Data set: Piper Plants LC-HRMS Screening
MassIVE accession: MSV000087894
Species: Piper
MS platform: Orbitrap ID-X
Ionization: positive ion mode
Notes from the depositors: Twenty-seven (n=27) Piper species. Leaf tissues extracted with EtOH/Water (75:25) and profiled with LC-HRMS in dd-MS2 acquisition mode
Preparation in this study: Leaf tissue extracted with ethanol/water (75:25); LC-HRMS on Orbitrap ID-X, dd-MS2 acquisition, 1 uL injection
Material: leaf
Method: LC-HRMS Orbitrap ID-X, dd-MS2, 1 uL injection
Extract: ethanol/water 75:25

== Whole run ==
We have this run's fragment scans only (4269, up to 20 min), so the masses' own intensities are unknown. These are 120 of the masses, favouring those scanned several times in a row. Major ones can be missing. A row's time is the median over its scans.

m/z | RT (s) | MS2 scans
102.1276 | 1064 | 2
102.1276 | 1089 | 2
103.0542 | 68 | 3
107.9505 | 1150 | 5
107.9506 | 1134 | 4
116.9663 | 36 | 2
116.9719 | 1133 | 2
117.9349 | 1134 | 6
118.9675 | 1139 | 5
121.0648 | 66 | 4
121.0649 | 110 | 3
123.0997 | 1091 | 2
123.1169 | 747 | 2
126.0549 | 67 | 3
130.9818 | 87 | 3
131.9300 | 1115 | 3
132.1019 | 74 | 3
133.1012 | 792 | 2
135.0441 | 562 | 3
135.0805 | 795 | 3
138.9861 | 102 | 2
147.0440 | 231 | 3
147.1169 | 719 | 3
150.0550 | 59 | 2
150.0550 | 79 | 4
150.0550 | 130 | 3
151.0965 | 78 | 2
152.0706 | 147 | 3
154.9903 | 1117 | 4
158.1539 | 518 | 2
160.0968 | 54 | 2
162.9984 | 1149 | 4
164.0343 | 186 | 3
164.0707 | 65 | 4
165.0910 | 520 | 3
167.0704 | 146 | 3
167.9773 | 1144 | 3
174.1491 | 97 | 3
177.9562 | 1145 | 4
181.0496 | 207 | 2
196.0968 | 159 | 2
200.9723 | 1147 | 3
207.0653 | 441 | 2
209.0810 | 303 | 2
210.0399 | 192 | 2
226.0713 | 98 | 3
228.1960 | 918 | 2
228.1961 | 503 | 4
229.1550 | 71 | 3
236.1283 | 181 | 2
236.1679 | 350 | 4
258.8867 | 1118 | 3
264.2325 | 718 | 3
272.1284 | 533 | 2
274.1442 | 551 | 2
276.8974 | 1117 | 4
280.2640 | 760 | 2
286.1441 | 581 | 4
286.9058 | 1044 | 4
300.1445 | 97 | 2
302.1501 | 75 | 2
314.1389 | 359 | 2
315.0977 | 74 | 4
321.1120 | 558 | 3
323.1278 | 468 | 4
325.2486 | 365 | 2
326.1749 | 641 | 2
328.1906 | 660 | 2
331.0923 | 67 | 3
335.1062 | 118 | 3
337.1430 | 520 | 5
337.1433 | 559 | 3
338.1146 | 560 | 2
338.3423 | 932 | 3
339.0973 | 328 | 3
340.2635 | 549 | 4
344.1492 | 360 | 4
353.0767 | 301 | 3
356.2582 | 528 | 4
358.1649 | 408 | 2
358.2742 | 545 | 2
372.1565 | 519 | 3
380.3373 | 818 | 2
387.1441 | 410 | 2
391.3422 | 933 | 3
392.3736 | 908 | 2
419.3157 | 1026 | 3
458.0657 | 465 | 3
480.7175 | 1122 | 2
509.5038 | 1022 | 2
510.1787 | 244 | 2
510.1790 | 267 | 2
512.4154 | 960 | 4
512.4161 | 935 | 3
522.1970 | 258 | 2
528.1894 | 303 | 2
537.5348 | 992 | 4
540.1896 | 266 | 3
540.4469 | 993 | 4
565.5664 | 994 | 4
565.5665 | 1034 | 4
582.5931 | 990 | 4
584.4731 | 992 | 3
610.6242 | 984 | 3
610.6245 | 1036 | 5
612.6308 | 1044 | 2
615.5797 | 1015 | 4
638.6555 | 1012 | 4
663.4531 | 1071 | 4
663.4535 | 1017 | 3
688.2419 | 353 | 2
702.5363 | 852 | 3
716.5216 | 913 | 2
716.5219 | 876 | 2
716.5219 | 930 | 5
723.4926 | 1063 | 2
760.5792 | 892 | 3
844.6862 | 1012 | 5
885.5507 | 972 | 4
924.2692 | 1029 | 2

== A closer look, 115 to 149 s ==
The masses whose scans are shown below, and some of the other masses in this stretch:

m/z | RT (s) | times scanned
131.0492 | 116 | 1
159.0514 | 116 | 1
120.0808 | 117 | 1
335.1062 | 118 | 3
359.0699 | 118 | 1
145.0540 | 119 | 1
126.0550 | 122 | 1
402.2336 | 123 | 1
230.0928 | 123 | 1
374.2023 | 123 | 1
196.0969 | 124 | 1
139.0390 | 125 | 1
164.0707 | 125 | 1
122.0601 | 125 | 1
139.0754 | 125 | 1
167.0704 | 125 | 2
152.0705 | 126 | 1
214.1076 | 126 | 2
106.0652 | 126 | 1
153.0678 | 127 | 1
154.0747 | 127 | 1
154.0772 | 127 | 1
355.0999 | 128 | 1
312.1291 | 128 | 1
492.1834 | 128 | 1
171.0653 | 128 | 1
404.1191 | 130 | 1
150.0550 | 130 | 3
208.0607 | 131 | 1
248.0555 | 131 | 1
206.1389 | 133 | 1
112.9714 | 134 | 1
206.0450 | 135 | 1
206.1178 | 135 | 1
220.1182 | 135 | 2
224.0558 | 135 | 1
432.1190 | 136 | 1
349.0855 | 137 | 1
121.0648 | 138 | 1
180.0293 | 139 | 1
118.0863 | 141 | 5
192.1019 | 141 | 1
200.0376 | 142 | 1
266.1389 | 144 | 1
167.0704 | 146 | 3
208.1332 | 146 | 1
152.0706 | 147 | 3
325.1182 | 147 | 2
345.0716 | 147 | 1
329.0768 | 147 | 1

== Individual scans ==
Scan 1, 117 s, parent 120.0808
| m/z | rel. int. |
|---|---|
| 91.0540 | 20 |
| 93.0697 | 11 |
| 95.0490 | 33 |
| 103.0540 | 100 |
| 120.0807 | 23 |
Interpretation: Ion formula C8H10N+; adduct and structure open.
Annotated peaks: 91.0540 C7H7+ (CH3N lost); 93.0697 C7H9+ (HCN lost); 103.0540 C8H7+ (NH3 lost); 120.0807 C8H10N+ precursor

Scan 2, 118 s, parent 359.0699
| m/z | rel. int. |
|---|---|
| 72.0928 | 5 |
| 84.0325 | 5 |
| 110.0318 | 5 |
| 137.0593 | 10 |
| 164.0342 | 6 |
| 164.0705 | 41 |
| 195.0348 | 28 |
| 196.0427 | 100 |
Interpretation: Formula candidates: C17H15N2O5S+, score 0.85. If right, neutral C17H14N2O5S, [M+H]+. Assuming C17H15N2O5S+: assigned ions: 196.0427 C9H10NO2S+, 164.0705 C9H10NO2+, 164.0342 C8H6NO3+, 137.0593 C8H9O2+. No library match.

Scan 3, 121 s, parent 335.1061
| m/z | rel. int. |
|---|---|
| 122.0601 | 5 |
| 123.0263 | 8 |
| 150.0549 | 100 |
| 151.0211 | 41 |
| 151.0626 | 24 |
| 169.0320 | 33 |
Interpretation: Best ion formula, uncertain: C16H19N2O4S+.
Annotated peaks: 122.0601 C7H8NO+; 123.0263 C7H7S+; 150.0549 C8H8NO2+; 151.0211 C8H7OS+; 151.0626 C8H9NO2+•; 169.0320 C8H9O2S+

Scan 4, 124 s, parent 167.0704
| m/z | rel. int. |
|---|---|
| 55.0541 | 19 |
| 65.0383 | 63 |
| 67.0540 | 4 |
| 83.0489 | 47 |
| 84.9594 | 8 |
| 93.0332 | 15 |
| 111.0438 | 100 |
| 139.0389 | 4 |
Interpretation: Ion formula C9H11O3+; adduct and structure open.
Annotated peaks: 55.0541 C4H7+; 65.0383 C5H5+; 67.0540 C5H7+; 83.0489 C5H7O+ (C4H4O2 lost); 93.0332 C6H5O+ (C3H6O2 lost); 111.0438 C6H7O2+ (C3H4O lost); 139.0389 C7H7O3+ (C2H4 lost)

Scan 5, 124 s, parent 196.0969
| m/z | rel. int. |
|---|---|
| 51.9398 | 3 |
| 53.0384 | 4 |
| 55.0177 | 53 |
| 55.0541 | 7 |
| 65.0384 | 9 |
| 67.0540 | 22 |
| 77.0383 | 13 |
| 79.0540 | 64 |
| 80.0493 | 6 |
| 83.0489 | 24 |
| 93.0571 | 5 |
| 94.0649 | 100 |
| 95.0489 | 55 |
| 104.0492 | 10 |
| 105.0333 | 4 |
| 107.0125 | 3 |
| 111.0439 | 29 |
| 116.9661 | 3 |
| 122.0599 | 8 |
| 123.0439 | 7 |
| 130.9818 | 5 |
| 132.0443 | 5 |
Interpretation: C10H14NO3+; most likely C10H13NO3 as [M+H]+. No structure assigned.
Annotated peaks: 55.0177 C3H3O+; 55.0541 C4H7+; 65.0384 C5H5+; 67.0540 C5H7+; 77.0383 C6H5+; 79.0540 C6H7+; 80.0493 C5H6N+; 83.0489 C5H7O+; 94.0649 C6H8N+; 95.0489 C6H7O+; 104.0492 C7H6N+ (C3H8O3 lost); 111.0439 C6H7O2+ (C4H7NO lost); 122.0599 C7H8NO+ (C3H6O2 lost); 123.0439 C7H7O2+ (C3H7NO lost); 132.0443 C8H6NO+

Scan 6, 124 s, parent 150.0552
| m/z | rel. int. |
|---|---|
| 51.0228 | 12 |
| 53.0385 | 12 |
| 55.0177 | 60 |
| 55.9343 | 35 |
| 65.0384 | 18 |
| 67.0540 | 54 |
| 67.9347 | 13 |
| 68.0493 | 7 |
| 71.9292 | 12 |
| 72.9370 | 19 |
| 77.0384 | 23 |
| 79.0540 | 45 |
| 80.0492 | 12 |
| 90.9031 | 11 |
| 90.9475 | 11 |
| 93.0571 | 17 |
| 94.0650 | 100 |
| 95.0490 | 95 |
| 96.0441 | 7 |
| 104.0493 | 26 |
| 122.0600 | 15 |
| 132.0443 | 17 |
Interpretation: Ion formula C8H8NO2+; adduct and structure open.
Annotated peaks: 51.0228 C4H3+ (C4H5NO2 lost); 53.0385 C4H5+ (C4H3NO2 lost); 55.0177 C3H3O+ (C5H5NO lost); 65.0384 C5H5+ (C3H3NO2 lost); 67.0540 C5H7+ (C3HNO2 lost); 68.0493 C4H6N+ (C4H2O2 lost); 77.0384 C6H5+ (C2H3NO2 lost); 79.0540 C6H7+ (C2HNO2 lost); 80.0492 C5H6N+ (C3H2O2 lost); 93.0571 C6H7N+•; 94.0650 C6H8N+ (C2O2 lost); 95.0490 C6H7O+ (C2HNO lost); 96.0441 C5H6NO+ (C3H2O lost); 104.0493 C7H6N+ (CH2O2 lost); 122.0600 C7H8NO+ (CO lost); 132.0443 C8H6NO+ (H2O lost)

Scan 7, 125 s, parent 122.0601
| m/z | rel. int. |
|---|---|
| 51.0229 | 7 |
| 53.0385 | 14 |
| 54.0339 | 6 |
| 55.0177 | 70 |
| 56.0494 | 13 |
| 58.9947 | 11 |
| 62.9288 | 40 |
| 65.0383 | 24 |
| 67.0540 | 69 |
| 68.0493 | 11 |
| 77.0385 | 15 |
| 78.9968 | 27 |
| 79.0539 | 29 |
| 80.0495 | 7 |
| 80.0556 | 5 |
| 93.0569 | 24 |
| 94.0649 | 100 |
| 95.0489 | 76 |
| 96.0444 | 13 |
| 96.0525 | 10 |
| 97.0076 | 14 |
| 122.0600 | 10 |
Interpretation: Ion formula C7H8NO+; adduct and structure open.
Annotated peaks: 51.0229 C4H3+ (C3H5NO lost); 53.0385 C4H5+ (C3H3NO lost); 54.0339 C3H4N+ (C4H4O lost); 55.0177 C3H3O+ (C4H5N lost); 56.0494 C3H6N+ (C4H2O lost); 65.0383 C5H5+ (C2H3NO lost); 67.0540 C5H7+ (C2HNO lost); 68.0493 C4H6N+ (C3H2O lost); 77.0385 C6H5+ (CH3NO lost); 79.0539 C6H7+ (HNCO lost); 80.0495 C5H6N+ (C2H2O lost); 93.0569 C6H7N+•; 94.0649 C6H8N+ (CO lost); 95.0489 C6H7O+ (HCN lost); 96.0444 C5H6NO+ (C2H2 lost); 122.0600 C7H8NO+ precursor

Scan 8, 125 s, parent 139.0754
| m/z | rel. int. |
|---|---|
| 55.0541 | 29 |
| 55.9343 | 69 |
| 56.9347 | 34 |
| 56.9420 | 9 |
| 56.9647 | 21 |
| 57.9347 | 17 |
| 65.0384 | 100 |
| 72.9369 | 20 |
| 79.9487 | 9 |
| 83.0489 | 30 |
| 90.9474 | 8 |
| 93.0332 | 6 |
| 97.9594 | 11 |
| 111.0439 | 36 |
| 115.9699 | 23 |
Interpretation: C8H11O2+; most likely C8H10O2 as [M+H]+. No structure assigned.
Ranked candidates for C8H10O2 [M+H]+: 4-Ethoxyphenol, CCOc1ccc(O)cc1 25%; 2-ethoxyphenol, CCOc1ccccc1O 5%; none of these 70%
Annotated peaks: 55.0541 C4H7+ (C4H4O2 lost); 65.0384 C5H5+ (C3H6O2 lost); 83.0489 C5H7O+ (C3H4O lost); 93.0332 C6H5O+ (C2H6O lost); 111.0439 C6H7O2+ (C2H4 lost)

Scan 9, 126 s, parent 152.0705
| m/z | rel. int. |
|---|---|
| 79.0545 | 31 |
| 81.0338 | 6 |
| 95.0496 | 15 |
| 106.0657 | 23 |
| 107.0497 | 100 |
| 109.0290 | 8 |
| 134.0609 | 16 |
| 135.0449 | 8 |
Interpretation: Ion formula C8H10NO2+; adduct and structure open.
Ranked candidates for C8H11NO3 [M+H-H2O]+: Norepinephrine, NCC(O)c1ccc(O)c(O)c1 42%; 2-(2-amino-1-hydroxyethyl)benzene-1,4-diol, NCC(O)c1cc(O)ccc1O 3%; none of these 55%
Annotated peaks: 79.0545 C6H7+ (C2H3NO2 lost); 81.0338 C5H5O+ (C3H5NO lost); 95.0496 C6H7O+ (C2H3NO lost); 106.0657 C7H8N+ (CH2O2 lost); 107.0497 C7H7O+ (CH3NO lost); 109.0290 C6H5O2+ (C2H5N lost)

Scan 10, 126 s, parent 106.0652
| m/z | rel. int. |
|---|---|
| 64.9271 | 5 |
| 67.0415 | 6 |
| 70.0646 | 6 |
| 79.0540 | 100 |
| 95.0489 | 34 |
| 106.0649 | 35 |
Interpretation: Ion formula C7H8N+; adduct and structure open.
Annotated peaks: 79.0540 C6H7+ (HCN lost); 106.0649 C7H8N+ precursor

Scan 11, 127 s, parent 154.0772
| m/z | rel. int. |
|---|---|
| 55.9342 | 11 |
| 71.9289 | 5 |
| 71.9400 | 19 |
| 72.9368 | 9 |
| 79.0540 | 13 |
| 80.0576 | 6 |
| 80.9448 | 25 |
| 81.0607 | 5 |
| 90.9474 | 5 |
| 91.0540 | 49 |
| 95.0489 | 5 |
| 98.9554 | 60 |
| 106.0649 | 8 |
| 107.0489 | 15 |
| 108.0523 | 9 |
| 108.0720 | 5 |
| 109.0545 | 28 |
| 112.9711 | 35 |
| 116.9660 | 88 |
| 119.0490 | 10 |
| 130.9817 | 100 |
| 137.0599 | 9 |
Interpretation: Neutral losses: CH3NO to 109.0545. No confident formula. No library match.

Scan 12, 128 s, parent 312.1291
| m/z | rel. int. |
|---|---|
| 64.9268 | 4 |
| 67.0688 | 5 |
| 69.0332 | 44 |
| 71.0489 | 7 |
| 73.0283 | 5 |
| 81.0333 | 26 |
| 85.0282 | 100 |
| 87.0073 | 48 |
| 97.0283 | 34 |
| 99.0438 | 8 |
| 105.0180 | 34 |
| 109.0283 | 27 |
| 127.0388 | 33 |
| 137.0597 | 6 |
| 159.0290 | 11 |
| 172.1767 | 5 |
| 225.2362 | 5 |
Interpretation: Ion formula C11H22NO9+; adduct and structure open.
Annotated peaks: 69.0332 C4H5O+; 71.0489 C4H7O+; 73.0283 C3H5O2+; 81.0333 C5H5O+; 85.0282 C4H5O2+; 87.0073 C3H3O3+; 97.0283 C5H5O2+; 99.0438 C5H7O2+; 105.0180 C3H5O4+; 109.0283 C6H5O2+; 127.0388 C6H7O3+; 137.0597 C8H9O2+; 159.0290 C6H7O5+

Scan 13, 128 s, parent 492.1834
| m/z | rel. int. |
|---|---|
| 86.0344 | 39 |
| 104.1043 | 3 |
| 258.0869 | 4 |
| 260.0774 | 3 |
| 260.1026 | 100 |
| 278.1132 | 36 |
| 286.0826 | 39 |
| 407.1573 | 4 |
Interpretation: No confident formula. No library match.

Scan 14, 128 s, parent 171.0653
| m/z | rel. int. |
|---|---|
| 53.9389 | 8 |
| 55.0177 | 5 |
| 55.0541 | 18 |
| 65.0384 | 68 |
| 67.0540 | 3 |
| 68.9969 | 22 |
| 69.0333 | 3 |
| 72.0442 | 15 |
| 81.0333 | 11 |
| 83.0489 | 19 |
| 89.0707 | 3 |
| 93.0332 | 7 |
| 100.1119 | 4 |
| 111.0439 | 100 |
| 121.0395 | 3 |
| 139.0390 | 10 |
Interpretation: C8H11O4+; most likely C8H10O4 as [M+H]+. No structure assigned.
Annotated peaks: 55.0177 C3H3O+; 55.0541 C4H7+; 65.0384 C5H5+; 68.9969 C3HO2+; 81.0333 C5H5O+ (C3H6O3 lost); 83.0489 C5H7O+ (C3H4O3 lost); 93.0332 C6H5O+ (C2H6O3 lost); 111.0439 C6H7O2+ (C2H4O2 lost); 139.0390 C7H7O3+ (CH4O lost)

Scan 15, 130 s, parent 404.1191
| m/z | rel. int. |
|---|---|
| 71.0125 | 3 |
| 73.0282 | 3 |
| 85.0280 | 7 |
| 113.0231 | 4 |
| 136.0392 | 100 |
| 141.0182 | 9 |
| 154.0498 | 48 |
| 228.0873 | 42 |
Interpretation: C16H22NO11+; most likely C16H21NO11 as [M+H]+. No structure assigned.
Annotated peaks: 85.0280 C4H5O2+; 113.0231 C5H5O3+; 136.0392 C7H6NO2+; 141.0182 C6H5O4+; 154.0498 C7H8NO3+

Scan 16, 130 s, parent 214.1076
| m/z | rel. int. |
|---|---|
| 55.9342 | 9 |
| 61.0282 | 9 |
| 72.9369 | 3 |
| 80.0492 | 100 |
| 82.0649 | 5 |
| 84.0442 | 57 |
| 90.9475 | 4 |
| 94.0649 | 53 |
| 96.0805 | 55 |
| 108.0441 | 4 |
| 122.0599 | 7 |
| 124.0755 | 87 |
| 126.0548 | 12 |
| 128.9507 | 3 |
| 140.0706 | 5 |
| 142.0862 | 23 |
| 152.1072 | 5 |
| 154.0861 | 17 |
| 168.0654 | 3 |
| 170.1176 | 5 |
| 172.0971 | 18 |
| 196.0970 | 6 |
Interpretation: C10H16NO4+; most likely C10H15NO4 as [M+H]+. No structure assigned.
Annotated peaks: 61.0282 C2H5O2+; 80.0492 C5H6N+; 82.0649 C5H8N+; 84.0442 C4H6NO+; 94.0649 C6H8N+; 96.0805 C6H10N+; 108.0441 C6H6NO+; 122.0599 C7H8NO+ (C3H8O3 lost); 124.0755 C7H10NO+ (C3H6O3 lost); 126.0548 C6H8NO2+ (C4H8O2 lost); 140.0706 C7H10NO2+ (C3H6O2 lost); 142.0862 C7H12NO2+ (C3H4O2 lost); 152.1072 C9H14NO+ (CH2O3 lost); 154.0861 C8H12NO2+ (C2H4O2 lost); 170.1176 C9H16NO2+ (CO2 lost); 172.0971 C8H14NO3+ (C2H2O lost); 196.0970 C10H14NO3+ (H2O lost)

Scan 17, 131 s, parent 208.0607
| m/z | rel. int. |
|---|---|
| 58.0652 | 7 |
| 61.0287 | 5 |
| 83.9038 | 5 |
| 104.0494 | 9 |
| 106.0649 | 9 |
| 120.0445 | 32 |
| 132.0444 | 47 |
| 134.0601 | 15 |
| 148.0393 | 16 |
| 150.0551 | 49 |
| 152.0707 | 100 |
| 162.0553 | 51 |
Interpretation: Ion formula C10H10NO4+; adduct and structure open.
Annotated peaks: 61.0287 C2H5O2+; 104.0494 C7H6N+; 106.0649 C7H8N+; 120.0445 C7H6NO+ (C3H4O3 lost); 132.0444 C8H6NO+ (C2H4O3 lost); 134.0601 C8H8NO+ (C2H2O3 lost); 148.0393 C8H6NO2+ (C2H4O2 lost); 150.0551 C8H8NO2+ (C2H2O2 lost); 152.0707 C8H10NO2+ (C2O2 lost); 162.0553 C9H8NO2+ (CH2O2 lost)

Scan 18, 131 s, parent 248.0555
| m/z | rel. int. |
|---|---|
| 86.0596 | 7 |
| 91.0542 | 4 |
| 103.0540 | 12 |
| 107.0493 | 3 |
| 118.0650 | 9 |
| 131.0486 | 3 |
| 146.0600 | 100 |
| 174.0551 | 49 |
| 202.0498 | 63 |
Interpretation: Ion formula C12H10NO5+; adduct and structure open.
Annotated peaks: 103.0540 C8H7+; 118.0650 C8H8N+; 146.0600 C9H8NO+; 174.0551 C10H8NO2+ (C2H2O3 lost); 202.0498 C11H8NO3+ (CH2O2 lost)

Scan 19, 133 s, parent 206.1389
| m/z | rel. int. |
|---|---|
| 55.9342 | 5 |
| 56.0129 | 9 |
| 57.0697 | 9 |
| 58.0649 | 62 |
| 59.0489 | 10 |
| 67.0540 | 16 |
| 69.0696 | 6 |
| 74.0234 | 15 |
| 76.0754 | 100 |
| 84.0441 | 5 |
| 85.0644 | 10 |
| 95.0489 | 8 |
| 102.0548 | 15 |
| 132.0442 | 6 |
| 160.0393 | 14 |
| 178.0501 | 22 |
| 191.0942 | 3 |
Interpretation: Formula C9H19NO4, ion [M+H]+. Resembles Dexpanthenol (CC(C)(CO)C(O)C(=O)NCCCO) but not peak for peak; possibly an isomer.
Annotated peaks: 56.0129 C2H2NO+; 57.0697 C4H9+; 58.0649 C3H8N+; 59.0489 C3H7O+; 67.0540 C5H7+; 69.0696 C5H9+; 74.0234 C2H4NO2+; 76.0754 C3H10NO+; 84.0441 C4H6NO+; 85.0644 C5H9O+; 95.0489 C6H7O+; 102.0548 C4H8NO2+

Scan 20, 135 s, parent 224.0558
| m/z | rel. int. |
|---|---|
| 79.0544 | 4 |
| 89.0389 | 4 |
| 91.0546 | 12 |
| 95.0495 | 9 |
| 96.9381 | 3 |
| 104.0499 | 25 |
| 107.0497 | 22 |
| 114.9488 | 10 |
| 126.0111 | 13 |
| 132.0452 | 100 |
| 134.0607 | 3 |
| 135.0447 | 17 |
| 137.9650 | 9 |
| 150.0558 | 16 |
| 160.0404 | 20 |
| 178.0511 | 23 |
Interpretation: Best ion formula, uncertain: C10H10NO5+. Another ion of the same compound would help confirm this.

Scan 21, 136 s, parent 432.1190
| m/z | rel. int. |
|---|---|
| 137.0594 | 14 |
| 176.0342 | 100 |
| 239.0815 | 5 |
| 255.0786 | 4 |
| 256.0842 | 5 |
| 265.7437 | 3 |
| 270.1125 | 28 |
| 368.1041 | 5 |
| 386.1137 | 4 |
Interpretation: Best formula C23H17N3O6 as [M+H]+; not identified further.
Annotated peaks: 137.0594 C8H9O2+; 176.0342 C9H6NO3+; 239.0815 C14H11N2O2+

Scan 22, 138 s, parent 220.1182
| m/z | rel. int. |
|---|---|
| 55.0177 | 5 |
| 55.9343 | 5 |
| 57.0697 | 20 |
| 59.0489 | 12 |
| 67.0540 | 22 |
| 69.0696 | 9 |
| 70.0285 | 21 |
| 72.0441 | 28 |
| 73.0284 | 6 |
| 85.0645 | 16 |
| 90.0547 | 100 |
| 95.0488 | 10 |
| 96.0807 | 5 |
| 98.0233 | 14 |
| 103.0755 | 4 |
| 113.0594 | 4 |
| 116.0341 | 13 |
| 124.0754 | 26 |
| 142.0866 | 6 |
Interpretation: [M+H]+, C9H17NO5, CC(C)(CO)C(O)C(=O)NCCC(=O)O, pantothenic acid [level 2].
Annotated peaks: 55.0177 C3H3O+; 57.0697 C4H9+; 59.0489 C3H7O+; 67.0540 C5H7+; 69.0696 C5H9+; 70.0285 C3H4NO+; 72.0441 C3H6NO+; 73.0284 C3H5O2+; 85.0645 C5H9O+; 90.0547 C3H8NO2+; 95.0488 C6H7O+; 96.0807 C6H10N+; 98.0233 C4H4NO2+; 103.0755 C5H11O2+ from *C(O)C(C)(C)CO; 113.0594 C6H9O2+; 116.0341 C4H6NO3+ from *C(=O)NCCC(=O)O; 124.0754 C7H10NO+; 142.0866 C7H12NO2+ (C2H6O3 lost)

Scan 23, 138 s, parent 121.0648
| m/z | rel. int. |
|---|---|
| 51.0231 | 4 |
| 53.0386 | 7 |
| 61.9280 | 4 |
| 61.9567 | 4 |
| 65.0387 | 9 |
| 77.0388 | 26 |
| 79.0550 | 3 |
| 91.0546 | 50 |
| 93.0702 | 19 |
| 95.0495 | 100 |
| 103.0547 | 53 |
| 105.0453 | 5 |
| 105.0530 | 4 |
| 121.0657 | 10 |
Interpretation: Ion formula C8H9O+; adduct and structure open.
Annotated peaks: 51.0231 C4H3+ (C4H6O lost); 53.0386 C4H5+ (C4H4O lost); 65.0387 C5H5+ (C3H4O lost); 77.0388 C6H5+ (C2H4O lost); 91.0546 C7H7+ (CH2O lost); 93.0702 C7H9+ (CO lost); 95.0495 C6H7O+ (C2H2 lost); 103.0547 C8H7+ (H2O lost); 121.0657 C8H9O+ precursor

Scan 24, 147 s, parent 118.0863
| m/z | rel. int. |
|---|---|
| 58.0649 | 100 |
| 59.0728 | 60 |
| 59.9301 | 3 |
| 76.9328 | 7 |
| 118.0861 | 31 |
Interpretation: Ion formula C5H12NO2+; adduct and structure open.
Annotated peaks: 58.0649 C3H8N+ (C2H4O2 lost); 118.0861 C5H12NO2+ precursor

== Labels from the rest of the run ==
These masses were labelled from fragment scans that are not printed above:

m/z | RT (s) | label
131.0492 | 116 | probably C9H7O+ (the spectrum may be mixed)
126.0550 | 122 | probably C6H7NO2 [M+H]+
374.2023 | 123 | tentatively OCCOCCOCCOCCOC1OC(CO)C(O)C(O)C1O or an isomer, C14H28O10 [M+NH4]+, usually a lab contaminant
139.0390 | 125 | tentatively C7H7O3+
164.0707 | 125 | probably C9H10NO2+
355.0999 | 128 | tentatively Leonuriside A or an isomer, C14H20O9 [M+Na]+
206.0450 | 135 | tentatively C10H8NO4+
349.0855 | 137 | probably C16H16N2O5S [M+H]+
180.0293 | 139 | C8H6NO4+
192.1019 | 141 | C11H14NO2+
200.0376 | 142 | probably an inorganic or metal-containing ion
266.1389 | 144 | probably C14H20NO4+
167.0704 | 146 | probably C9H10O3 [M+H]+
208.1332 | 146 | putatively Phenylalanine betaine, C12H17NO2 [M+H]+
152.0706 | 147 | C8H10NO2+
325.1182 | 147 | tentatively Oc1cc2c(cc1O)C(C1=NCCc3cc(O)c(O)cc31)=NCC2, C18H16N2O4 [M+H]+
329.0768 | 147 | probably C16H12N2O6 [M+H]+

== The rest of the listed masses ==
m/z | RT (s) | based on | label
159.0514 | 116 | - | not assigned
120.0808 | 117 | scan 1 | C8H10N+
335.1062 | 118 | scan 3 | tentatively C16H19N2O4S+
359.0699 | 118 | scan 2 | not assigned
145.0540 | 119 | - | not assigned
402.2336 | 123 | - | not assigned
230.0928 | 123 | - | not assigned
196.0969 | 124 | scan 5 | probably C10H13NO3 [M+H]+
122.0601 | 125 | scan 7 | C7H8NO+
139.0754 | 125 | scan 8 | probably C8H10O2 [M+H]+
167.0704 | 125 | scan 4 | C9H11O3+
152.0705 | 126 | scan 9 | C8H10NO2+
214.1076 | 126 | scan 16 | probably C10H15NO4 [M+H]+
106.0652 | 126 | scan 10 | C7H8N+
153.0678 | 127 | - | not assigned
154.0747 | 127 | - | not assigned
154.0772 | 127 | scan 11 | not assigned
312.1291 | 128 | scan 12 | C11H22NO9+
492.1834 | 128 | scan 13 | not assigned
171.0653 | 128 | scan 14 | probably C8H10O4 [M+H]+
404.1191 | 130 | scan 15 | probably C16H21NO11 [M+H]+
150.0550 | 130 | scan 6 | C8H8NO2+
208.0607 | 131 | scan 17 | C10H10NO4+
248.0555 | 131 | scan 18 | C12H10NO5+
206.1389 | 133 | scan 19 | tentatively Dexpanthenol or an isomer, C9H19NO4 [M+H]+
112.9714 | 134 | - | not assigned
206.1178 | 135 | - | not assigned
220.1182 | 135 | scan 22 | putatively pantothenic acid, C9H17NO5 [M+H]+
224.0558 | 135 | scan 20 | tentatively C10H10NO5+
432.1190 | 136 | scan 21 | probably C23H17N3O6 [M+H]+
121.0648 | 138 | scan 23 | C8H9O+
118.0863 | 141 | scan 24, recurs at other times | C5H12NO2+ (perhaps background, or a peak's tail)
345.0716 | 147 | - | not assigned